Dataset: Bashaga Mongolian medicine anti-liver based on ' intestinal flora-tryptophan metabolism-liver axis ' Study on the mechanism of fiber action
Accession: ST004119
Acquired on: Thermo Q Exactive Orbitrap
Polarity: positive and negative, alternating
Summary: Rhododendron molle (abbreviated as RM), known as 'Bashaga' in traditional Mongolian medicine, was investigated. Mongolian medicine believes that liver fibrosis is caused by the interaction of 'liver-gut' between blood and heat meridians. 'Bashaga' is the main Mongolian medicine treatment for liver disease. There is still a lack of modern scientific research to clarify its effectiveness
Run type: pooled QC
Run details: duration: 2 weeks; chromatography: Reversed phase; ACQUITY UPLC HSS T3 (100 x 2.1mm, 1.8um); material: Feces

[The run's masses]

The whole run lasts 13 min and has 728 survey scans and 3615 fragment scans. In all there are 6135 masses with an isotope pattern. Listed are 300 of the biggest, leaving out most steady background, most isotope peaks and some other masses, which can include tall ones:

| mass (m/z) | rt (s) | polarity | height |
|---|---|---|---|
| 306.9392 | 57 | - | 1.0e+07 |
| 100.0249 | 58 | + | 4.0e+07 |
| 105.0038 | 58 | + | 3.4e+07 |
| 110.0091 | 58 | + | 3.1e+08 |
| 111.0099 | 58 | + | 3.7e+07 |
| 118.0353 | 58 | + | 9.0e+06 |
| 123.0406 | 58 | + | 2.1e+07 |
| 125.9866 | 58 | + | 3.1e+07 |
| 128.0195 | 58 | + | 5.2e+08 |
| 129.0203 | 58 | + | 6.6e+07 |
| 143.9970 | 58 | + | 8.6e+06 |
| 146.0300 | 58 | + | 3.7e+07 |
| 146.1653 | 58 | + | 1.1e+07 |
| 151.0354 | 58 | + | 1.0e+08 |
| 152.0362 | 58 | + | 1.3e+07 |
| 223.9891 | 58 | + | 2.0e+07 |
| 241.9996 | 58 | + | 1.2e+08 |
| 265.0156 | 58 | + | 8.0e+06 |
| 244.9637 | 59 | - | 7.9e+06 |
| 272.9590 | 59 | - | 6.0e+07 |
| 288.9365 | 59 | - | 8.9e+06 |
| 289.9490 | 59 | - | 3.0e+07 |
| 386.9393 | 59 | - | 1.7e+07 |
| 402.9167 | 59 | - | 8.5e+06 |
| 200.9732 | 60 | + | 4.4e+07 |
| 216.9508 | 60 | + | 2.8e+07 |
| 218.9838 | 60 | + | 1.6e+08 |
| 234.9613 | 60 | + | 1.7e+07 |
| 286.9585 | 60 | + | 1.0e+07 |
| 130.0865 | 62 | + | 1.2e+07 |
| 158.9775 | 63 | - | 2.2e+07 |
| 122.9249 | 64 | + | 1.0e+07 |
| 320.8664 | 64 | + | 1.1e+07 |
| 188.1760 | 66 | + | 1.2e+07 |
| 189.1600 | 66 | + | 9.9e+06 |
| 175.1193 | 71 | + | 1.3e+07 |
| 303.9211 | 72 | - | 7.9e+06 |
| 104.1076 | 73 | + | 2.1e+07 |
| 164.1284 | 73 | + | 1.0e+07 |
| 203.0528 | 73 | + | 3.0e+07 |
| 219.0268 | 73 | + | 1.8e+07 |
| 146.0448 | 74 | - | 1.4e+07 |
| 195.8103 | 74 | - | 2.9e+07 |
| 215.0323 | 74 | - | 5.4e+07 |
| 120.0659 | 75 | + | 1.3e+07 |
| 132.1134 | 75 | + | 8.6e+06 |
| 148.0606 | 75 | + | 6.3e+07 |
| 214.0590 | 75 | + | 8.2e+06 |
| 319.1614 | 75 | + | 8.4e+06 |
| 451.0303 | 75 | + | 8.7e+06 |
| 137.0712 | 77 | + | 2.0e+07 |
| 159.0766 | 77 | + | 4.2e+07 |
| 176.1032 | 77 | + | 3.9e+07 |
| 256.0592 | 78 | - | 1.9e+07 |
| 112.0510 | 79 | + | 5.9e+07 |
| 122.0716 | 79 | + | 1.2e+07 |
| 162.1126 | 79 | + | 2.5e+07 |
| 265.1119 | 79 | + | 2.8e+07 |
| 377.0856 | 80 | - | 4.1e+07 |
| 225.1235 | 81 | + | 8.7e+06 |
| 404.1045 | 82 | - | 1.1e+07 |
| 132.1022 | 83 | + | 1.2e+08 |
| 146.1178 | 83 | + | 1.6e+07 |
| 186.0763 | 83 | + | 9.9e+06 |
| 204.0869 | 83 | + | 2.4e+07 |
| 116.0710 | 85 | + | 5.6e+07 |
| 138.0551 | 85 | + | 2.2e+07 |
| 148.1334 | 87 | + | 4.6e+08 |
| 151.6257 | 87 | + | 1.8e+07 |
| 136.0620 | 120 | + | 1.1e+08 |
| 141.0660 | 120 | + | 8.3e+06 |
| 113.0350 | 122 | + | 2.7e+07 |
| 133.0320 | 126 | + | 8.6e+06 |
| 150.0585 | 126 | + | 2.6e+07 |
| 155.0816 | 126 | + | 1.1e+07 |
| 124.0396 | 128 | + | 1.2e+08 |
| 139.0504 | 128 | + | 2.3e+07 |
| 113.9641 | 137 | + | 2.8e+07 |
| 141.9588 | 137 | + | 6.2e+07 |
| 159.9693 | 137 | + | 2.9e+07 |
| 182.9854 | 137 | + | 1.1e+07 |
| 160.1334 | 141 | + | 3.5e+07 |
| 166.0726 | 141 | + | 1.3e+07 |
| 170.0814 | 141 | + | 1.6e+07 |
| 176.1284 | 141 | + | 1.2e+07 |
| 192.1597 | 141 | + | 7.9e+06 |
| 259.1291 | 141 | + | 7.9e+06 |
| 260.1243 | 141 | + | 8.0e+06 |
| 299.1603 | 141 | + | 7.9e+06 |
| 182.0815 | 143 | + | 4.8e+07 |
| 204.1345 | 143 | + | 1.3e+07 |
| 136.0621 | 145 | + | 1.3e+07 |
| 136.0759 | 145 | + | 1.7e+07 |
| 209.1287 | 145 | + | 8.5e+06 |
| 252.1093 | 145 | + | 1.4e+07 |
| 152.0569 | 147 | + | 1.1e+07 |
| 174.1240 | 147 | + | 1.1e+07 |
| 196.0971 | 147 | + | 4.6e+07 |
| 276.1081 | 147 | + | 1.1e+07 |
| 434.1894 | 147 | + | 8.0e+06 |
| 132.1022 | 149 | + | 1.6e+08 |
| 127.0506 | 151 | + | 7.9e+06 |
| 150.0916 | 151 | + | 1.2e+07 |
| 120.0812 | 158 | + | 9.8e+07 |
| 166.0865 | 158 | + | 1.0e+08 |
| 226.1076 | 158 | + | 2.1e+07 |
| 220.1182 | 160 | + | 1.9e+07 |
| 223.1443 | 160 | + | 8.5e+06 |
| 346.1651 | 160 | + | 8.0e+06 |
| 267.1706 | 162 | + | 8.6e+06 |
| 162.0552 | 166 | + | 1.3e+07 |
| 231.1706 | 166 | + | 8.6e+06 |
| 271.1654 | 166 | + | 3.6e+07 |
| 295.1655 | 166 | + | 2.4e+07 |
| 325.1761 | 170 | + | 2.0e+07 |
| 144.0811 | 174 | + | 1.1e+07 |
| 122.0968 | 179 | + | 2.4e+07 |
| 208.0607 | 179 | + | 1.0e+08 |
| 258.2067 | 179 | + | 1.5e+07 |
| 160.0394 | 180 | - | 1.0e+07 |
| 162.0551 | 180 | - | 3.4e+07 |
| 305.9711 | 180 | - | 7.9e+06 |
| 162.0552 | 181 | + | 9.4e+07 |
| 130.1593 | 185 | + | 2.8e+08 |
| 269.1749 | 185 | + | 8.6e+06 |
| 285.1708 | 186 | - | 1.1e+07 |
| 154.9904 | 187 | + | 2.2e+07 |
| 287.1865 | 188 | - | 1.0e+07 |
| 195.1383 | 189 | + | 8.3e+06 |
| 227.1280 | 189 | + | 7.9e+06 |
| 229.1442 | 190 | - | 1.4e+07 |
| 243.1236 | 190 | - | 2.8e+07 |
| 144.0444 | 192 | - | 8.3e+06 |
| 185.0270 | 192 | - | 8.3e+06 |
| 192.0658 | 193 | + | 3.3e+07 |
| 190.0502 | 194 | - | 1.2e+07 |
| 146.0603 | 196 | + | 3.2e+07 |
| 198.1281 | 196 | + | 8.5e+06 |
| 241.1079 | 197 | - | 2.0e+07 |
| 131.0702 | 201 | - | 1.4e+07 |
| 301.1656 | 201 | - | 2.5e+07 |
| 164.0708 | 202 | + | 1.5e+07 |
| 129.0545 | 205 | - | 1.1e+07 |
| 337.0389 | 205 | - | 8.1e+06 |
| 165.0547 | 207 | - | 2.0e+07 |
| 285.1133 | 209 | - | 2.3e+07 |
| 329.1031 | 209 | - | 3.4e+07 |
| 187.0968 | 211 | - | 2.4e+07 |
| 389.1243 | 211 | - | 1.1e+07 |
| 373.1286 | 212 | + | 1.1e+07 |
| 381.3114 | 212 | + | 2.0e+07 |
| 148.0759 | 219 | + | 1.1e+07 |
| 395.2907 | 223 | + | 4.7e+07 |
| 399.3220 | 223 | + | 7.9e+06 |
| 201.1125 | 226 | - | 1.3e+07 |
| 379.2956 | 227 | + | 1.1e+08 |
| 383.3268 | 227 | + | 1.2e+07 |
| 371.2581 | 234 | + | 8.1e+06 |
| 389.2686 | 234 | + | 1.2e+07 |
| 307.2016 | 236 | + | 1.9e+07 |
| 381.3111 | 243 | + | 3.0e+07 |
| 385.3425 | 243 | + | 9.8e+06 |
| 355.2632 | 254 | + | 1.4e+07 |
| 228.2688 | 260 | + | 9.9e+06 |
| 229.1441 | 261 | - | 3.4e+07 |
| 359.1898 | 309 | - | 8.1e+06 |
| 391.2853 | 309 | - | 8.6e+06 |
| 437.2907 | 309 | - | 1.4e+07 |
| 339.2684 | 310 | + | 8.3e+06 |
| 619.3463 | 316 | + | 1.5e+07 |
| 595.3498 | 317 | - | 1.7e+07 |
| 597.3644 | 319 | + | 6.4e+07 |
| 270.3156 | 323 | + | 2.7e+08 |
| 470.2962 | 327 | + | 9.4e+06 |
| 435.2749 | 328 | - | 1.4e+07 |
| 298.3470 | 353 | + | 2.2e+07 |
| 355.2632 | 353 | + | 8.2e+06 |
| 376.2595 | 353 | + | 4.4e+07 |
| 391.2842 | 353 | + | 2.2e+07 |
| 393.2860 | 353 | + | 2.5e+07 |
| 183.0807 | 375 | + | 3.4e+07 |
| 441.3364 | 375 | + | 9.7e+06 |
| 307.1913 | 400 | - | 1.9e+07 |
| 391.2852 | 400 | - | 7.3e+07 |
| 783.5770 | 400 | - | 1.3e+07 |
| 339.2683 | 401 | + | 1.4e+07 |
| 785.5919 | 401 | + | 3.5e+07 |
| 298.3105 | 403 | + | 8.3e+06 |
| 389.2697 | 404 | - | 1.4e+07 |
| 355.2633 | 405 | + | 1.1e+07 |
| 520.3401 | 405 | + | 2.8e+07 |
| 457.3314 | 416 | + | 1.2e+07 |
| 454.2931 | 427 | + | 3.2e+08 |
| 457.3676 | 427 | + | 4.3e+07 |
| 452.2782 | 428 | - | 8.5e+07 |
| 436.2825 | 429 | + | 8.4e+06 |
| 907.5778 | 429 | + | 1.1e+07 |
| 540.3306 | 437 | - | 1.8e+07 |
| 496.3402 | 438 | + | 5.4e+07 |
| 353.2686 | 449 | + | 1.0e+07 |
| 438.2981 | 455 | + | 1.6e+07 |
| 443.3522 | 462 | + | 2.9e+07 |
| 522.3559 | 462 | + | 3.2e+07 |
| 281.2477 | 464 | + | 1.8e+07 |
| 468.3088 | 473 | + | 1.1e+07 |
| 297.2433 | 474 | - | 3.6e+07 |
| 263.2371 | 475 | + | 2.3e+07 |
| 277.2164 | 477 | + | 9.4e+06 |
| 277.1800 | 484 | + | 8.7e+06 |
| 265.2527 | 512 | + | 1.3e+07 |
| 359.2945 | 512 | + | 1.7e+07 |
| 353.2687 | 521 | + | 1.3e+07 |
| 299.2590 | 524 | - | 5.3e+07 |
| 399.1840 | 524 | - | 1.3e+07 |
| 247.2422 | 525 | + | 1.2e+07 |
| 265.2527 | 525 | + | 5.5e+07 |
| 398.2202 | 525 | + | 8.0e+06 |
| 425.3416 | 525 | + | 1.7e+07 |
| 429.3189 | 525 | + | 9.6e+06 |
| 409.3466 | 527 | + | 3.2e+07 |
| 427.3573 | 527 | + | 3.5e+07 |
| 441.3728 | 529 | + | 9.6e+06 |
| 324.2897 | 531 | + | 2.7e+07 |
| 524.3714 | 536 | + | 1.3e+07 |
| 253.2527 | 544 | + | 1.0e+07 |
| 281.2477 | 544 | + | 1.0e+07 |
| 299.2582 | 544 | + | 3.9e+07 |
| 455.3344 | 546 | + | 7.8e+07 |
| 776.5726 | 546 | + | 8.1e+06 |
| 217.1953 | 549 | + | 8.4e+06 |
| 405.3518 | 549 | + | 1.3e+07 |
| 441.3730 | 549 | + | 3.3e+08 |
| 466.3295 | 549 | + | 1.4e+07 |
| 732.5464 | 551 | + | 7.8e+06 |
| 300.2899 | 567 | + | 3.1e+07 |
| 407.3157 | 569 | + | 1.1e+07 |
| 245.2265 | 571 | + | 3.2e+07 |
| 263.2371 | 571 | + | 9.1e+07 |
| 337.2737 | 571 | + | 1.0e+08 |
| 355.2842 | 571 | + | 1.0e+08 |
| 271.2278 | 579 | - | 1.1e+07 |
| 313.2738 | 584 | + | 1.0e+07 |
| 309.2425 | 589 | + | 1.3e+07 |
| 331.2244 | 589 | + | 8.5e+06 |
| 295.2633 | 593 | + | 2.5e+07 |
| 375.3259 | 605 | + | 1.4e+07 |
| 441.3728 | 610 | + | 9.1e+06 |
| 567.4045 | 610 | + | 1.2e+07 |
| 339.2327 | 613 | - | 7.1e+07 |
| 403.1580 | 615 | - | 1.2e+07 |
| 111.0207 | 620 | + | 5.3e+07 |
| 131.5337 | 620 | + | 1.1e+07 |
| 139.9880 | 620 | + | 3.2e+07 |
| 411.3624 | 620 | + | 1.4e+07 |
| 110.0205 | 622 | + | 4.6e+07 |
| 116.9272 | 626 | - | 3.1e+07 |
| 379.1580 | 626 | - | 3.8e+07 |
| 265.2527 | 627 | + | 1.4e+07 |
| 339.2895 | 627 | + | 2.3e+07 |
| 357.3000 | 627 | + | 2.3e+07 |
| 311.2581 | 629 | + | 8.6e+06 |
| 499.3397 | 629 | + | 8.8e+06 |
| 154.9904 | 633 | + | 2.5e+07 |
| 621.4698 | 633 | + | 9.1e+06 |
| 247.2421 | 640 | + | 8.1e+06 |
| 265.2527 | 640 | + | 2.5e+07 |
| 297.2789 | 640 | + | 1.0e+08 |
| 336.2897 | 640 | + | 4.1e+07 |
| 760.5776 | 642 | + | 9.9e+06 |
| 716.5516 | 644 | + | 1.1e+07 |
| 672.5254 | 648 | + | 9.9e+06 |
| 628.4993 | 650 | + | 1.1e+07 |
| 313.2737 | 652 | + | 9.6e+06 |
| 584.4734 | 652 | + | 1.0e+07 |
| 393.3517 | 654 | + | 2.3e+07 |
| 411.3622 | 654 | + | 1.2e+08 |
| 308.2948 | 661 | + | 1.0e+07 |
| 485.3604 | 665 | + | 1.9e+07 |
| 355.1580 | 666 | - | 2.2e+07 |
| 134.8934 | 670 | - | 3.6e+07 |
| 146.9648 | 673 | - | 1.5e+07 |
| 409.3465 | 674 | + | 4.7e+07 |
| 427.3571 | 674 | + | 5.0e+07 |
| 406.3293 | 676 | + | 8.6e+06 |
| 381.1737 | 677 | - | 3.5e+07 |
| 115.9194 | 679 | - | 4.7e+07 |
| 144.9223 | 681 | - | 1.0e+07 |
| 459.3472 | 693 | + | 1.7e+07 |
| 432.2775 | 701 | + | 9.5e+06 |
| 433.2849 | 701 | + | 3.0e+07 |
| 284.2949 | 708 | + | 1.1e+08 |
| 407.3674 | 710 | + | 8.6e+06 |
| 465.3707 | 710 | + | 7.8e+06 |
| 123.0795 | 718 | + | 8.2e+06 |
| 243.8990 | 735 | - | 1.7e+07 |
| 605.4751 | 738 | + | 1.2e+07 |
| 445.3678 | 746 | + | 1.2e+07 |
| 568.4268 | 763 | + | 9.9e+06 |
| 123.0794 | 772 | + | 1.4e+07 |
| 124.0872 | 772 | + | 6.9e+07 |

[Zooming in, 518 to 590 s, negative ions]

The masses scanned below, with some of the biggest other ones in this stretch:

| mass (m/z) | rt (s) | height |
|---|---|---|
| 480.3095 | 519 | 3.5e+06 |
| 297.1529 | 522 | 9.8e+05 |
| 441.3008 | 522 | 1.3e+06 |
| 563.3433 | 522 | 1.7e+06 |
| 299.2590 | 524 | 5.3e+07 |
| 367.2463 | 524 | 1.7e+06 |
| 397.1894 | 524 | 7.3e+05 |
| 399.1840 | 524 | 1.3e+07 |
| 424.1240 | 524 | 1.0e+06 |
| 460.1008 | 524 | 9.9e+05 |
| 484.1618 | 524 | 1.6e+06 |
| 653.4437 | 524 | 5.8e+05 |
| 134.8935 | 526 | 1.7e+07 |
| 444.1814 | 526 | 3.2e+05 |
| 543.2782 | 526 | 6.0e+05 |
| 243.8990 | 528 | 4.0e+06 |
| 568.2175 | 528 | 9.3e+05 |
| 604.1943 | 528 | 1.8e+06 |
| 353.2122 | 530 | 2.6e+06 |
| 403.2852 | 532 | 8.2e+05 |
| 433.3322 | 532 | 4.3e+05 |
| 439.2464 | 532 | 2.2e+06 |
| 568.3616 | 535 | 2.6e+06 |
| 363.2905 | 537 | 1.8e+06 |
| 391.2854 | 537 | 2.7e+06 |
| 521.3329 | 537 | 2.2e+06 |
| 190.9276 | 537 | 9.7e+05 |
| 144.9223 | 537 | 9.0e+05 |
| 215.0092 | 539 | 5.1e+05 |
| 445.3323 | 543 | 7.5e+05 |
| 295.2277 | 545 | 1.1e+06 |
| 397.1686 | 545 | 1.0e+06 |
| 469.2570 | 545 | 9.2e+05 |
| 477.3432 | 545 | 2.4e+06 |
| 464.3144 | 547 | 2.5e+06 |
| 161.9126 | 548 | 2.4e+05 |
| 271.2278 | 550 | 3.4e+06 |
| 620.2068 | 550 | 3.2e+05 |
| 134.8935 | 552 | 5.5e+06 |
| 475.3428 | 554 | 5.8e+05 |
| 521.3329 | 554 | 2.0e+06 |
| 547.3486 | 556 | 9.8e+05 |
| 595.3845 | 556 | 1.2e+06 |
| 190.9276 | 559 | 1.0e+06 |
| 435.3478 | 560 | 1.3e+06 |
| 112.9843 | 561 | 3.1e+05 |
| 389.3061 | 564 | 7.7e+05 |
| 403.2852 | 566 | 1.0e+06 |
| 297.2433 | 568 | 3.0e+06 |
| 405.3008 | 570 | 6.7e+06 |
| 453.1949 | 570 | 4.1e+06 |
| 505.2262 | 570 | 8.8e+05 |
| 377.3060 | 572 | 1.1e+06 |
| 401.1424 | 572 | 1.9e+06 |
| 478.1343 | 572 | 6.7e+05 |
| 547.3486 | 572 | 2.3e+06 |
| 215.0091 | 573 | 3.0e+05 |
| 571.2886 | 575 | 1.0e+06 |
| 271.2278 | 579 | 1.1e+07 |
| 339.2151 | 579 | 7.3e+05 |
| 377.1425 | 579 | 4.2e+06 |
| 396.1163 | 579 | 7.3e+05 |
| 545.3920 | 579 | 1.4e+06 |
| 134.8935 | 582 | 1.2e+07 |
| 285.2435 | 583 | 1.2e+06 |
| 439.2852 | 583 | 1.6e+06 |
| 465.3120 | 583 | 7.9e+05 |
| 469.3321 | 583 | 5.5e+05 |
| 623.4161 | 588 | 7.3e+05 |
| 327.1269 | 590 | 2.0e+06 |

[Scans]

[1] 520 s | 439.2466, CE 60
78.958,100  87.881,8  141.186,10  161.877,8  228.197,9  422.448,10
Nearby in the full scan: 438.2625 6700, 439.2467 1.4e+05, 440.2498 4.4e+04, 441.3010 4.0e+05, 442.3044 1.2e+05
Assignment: Ion formula probably C20H40O8P-. This scan alone may not settle the call.

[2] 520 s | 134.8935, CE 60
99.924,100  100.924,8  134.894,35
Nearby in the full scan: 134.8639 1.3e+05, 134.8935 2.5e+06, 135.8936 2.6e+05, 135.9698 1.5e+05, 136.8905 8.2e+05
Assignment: Likely inorganic or metal-containing ion. This scan alone may not settle the call.

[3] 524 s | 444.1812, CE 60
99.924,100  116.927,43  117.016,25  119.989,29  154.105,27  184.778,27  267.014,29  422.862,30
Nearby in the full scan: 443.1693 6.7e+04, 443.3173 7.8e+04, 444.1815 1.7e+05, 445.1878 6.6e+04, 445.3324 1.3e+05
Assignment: Ion formula probably C19H30N3O7S-. Much of the strong signal is not assigned to this ion.

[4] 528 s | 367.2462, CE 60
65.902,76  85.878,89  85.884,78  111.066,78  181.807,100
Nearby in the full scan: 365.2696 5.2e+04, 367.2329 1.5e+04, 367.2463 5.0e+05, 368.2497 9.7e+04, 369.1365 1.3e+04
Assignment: Ion formula probably C19H36NaO5-. This ion alone may not settle the call. Much of the strong signal is not assigned to this ion.

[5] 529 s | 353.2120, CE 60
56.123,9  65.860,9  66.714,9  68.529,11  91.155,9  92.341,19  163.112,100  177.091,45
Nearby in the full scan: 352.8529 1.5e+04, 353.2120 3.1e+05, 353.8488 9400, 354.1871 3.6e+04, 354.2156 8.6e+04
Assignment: Ion formula probably C23H29O3-. This scan alone may not settle the call.

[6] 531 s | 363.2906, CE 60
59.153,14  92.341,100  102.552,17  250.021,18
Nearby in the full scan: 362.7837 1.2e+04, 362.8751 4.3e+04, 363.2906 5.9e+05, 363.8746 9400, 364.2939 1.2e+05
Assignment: Ion formula probably C23H39O3-. This scan alone may not settle the call. Much of the strong signal is not assigned to this ion.

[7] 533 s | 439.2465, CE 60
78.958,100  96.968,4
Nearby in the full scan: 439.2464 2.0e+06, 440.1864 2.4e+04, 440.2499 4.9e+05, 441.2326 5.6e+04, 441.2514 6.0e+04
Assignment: Ion formula probably C20H40O8P-. This scan alone may not settle the call.

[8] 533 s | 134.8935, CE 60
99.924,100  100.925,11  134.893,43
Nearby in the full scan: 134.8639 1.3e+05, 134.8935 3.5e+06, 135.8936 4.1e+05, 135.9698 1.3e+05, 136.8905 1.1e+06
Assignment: Likely inorganic or metal-containing ion. This scan alone may not settle the call.

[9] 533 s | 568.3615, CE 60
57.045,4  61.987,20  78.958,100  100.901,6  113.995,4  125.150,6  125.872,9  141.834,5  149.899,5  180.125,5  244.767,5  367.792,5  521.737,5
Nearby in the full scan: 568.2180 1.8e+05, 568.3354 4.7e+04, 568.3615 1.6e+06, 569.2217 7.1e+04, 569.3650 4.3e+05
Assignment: Ion formula probably C27H55NO9P-. This scan alone may not settle the call.

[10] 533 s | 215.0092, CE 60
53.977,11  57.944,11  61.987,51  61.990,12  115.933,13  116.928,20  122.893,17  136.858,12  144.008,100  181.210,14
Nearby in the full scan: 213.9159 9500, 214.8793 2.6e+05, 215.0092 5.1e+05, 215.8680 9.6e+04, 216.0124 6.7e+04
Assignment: Likely inorganic or metal-containing ion.

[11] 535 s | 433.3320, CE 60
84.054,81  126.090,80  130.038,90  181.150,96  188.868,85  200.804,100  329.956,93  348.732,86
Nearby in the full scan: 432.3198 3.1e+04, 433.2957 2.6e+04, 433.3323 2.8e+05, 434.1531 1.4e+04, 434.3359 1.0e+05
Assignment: Ion formula probably C27H45O4-. This ion alone may not settle the call. Much of the strong signal is not assigned to this ion.

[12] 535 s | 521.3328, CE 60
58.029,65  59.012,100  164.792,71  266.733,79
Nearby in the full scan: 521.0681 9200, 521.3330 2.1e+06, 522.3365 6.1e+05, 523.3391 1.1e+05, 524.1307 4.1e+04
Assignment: Ion formula probably C26H49O10-. Much of the strong signal is not assigned to this ion.

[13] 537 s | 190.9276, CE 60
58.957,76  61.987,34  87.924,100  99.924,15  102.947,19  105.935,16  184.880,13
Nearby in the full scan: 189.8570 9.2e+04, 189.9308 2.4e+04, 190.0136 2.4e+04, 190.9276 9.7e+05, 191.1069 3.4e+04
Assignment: Likely inorganic or metal-containing ion.

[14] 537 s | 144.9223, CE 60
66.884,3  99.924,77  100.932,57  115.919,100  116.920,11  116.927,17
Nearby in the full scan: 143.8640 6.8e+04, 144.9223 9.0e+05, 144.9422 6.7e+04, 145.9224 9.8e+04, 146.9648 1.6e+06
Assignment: Likely inorganic or metal-containing ion.

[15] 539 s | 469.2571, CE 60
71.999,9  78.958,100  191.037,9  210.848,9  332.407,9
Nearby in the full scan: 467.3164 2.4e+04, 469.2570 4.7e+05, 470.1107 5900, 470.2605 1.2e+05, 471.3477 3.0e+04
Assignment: Ion formula probably C21H42O9P-.

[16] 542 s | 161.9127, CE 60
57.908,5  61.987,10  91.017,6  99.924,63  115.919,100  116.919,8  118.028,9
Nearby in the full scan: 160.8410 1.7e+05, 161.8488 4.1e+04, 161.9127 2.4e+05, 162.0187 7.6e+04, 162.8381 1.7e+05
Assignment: Likely inorganic or metal-containing ion.

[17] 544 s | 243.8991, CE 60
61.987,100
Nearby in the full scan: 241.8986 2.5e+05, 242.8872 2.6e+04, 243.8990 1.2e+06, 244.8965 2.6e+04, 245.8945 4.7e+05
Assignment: Likely inorganic or metal-containing ion.

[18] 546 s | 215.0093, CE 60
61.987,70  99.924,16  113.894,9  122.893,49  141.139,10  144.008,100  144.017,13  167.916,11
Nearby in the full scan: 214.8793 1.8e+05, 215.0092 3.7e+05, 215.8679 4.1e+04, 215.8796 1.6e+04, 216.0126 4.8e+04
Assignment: Likely inorganic or metal-containing ion.

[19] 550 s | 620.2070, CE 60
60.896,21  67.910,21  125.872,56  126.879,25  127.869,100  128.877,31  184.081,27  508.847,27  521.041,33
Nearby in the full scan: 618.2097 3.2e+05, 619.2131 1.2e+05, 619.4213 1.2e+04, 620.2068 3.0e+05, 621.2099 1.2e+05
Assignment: Ion formula probably C32H34N3O8S-. Much of the strong signal is not assigned to this ion.

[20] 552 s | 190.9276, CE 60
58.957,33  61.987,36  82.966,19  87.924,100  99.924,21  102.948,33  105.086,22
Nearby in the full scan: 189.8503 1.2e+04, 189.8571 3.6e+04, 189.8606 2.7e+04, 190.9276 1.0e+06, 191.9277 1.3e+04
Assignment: Likely inorganic or metal-containing ion.

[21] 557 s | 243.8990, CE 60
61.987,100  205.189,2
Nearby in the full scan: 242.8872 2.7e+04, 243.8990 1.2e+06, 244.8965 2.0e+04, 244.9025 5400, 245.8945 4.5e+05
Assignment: Likely inorganic or metal-containing ion.

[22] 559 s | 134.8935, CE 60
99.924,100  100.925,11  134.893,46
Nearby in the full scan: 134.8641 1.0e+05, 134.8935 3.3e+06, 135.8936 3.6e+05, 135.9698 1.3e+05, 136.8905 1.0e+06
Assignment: Likely inorganic or metal-containing ion. This scan alone may not settle the call.

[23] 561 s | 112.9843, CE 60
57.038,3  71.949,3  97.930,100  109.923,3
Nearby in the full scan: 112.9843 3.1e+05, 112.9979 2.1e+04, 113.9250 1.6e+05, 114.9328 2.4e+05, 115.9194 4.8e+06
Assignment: Likely inorganic or metal-containing ion.

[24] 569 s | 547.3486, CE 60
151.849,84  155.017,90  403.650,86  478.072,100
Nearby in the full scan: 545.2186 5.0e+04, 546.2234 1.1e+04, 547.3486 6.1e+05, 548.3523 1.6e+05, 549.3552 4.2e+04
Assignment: Ion formula probably C28H51O10-. This scan alone may not settle the call. Much of the strong signal is not assigned to this ion.

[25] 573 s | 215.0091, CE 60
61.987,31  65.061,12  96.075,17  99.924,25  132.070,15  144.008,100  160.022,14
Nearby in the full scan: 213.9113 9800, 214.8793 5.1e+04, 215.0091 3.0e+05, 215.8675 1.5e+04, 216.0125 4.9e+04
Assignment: Likely inorganic or metal-containing ion.

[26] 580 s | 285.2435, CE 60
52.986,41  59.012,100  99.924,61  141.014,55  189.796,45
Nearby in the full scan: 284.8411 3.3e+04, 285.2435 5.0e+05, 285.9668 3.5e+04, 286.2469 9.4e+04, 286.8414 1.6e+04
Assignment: Ion formula probably C17H33O3-. Much of the strong signal is not assigned to this ion.

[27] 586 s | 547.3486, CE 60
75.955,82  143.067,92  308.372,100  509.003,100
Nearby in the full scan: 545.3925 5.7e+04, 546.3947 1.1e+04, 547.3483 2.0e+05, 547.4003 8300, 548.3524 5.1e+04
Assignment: Ion formula probably C28H51O10-. This scan alone may not settle the call. Much of the strong signal is not assigned to this ion.

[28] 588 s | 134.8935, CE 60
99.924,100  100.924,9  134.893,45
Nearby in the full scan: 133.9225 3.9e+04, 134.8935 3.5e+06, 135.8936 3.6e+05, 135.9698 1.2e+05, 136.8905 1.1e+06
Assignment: Likely inorganic or metal-containing ion. This scan alone may not settle the call.

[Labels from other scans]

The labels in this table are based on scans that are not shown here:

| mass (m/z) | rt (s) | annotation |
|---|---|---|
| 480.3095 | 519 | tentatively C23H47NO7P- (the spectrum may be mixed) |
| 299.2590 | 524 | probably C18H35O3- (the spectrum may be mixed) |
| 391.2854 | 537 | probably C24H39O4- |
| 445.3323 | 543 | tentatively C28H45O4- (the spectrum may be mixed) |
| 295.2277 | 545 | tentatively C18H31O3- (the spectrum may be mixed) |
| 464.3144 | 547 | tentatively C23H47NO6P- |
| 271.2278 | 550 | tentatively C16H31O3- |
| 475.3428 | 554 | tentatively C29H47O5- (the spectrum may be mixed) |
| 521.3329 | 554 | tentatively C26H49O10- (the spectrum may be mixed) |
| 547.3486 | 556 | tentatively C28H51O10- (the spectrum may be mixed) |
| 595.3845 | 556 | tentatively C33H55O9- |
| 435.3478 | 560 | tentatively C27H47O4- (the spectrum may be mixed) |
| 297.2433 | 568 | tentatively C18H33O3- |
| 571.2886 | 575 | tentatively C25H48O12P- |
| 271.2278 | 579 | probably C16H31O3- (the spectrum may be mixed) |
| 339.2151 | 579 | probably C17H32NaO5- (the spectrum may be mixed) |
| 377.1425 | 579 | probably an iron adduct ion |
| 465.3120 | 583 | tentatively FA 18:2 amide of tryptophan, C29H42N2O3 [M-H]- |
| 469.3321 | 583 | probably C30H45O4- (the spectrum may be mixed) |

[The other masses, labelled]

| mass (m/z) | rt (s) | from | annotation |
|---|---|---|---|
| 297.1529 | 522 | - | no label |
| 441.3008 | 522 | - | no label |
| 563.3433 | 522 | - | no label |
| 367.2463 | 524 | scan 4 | tentatively C19H36NaO5- (the spectrum may be mixed) |
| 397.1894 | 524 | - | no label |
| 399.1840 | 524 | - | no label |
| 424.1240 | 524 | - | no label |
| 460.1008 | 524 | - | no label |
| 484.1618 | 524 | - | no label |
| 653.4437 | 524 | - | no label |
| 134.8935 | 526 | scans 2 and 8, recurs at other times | probably an inorganic or metal-containing ion (perhaps background, or a peak's tail) |
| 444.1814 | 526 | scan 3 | tentatively C19H30N3O7S- (the spectrum may be mixed) |
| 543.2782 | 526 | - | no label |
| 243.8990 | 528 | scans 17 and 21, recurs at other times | probably an inorganic or metal-containing ion (perhaps background, or a peak's tail) |
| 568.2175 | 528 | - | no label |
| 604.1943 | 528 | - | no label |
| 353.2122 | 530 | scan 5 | tentatively C23H29O3- |
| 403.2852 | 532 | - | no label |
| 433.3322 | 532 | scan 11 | tentatively C27H45O4- (the spectrum may be mixed) |
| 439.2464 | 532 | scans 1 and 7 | tentatively C20H40O8P- |
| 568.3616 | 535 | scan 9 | tentatively C27H55NO9P- |
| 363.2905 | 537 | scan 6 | tentatively C23H39O3- (the spectrum may be mixed) |
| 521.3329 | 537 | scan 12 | tentatively C26H49O10- (the spectrum may be mixed) |
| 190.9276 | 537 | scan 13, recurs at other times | probably an inorganic or metal-containing ion (perhaps background, or a peak's tail) |
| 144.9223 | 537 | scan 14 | probably an inorganic or metal-containing ion |
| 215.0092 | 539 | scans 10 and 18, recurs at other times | probably an inorganic or metal-containing ion (perhaps background, or a peak's tail) |
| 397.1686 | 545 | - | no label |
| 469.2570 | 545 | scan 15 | tentatively C21H42O9P- |
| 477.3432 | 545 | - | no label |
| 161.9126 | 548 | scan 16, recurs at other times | probably an inorganic or metal-containing ion (perhaps background, or a peak's tail) |
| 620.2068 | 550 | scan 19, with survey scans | probably an isotope peak of 618.2100, and not the ion that its scan alone suggests |
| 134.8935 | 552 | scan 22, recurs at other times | probably an inorganic or metal-containing ion (perhaps background, or a peak's tail) |
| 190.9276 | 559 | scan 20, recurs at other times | probably an inorganic or metal-containing ion (perhaps background, or a peak's tail) |
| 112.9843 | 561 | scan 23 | probably an inorganic or metal-containing ion |
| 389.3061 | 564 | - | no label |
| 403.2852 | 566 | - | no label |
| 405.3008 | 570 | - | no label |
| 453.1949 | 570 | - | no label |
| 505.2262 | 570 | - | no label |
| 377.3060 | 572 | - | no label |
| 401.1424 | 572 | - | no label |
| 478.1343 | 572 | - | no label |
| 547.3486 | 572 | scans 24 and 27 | tentatively C28H51O10- (the spectrum may be mixed) |
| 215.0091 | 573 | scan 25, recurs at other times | probably an inorganic or metal-containing ion (perhaps background, or a peak's tail) |
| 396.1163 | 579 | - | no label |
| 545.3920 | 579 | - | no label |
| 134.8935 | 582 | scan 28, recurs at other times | probably an inorganic or metal-containing ion (perhaps background, or a peak's tail) |
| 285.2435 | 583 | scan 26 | tentatively C17H33O3- (the spectrum may be mixed) |
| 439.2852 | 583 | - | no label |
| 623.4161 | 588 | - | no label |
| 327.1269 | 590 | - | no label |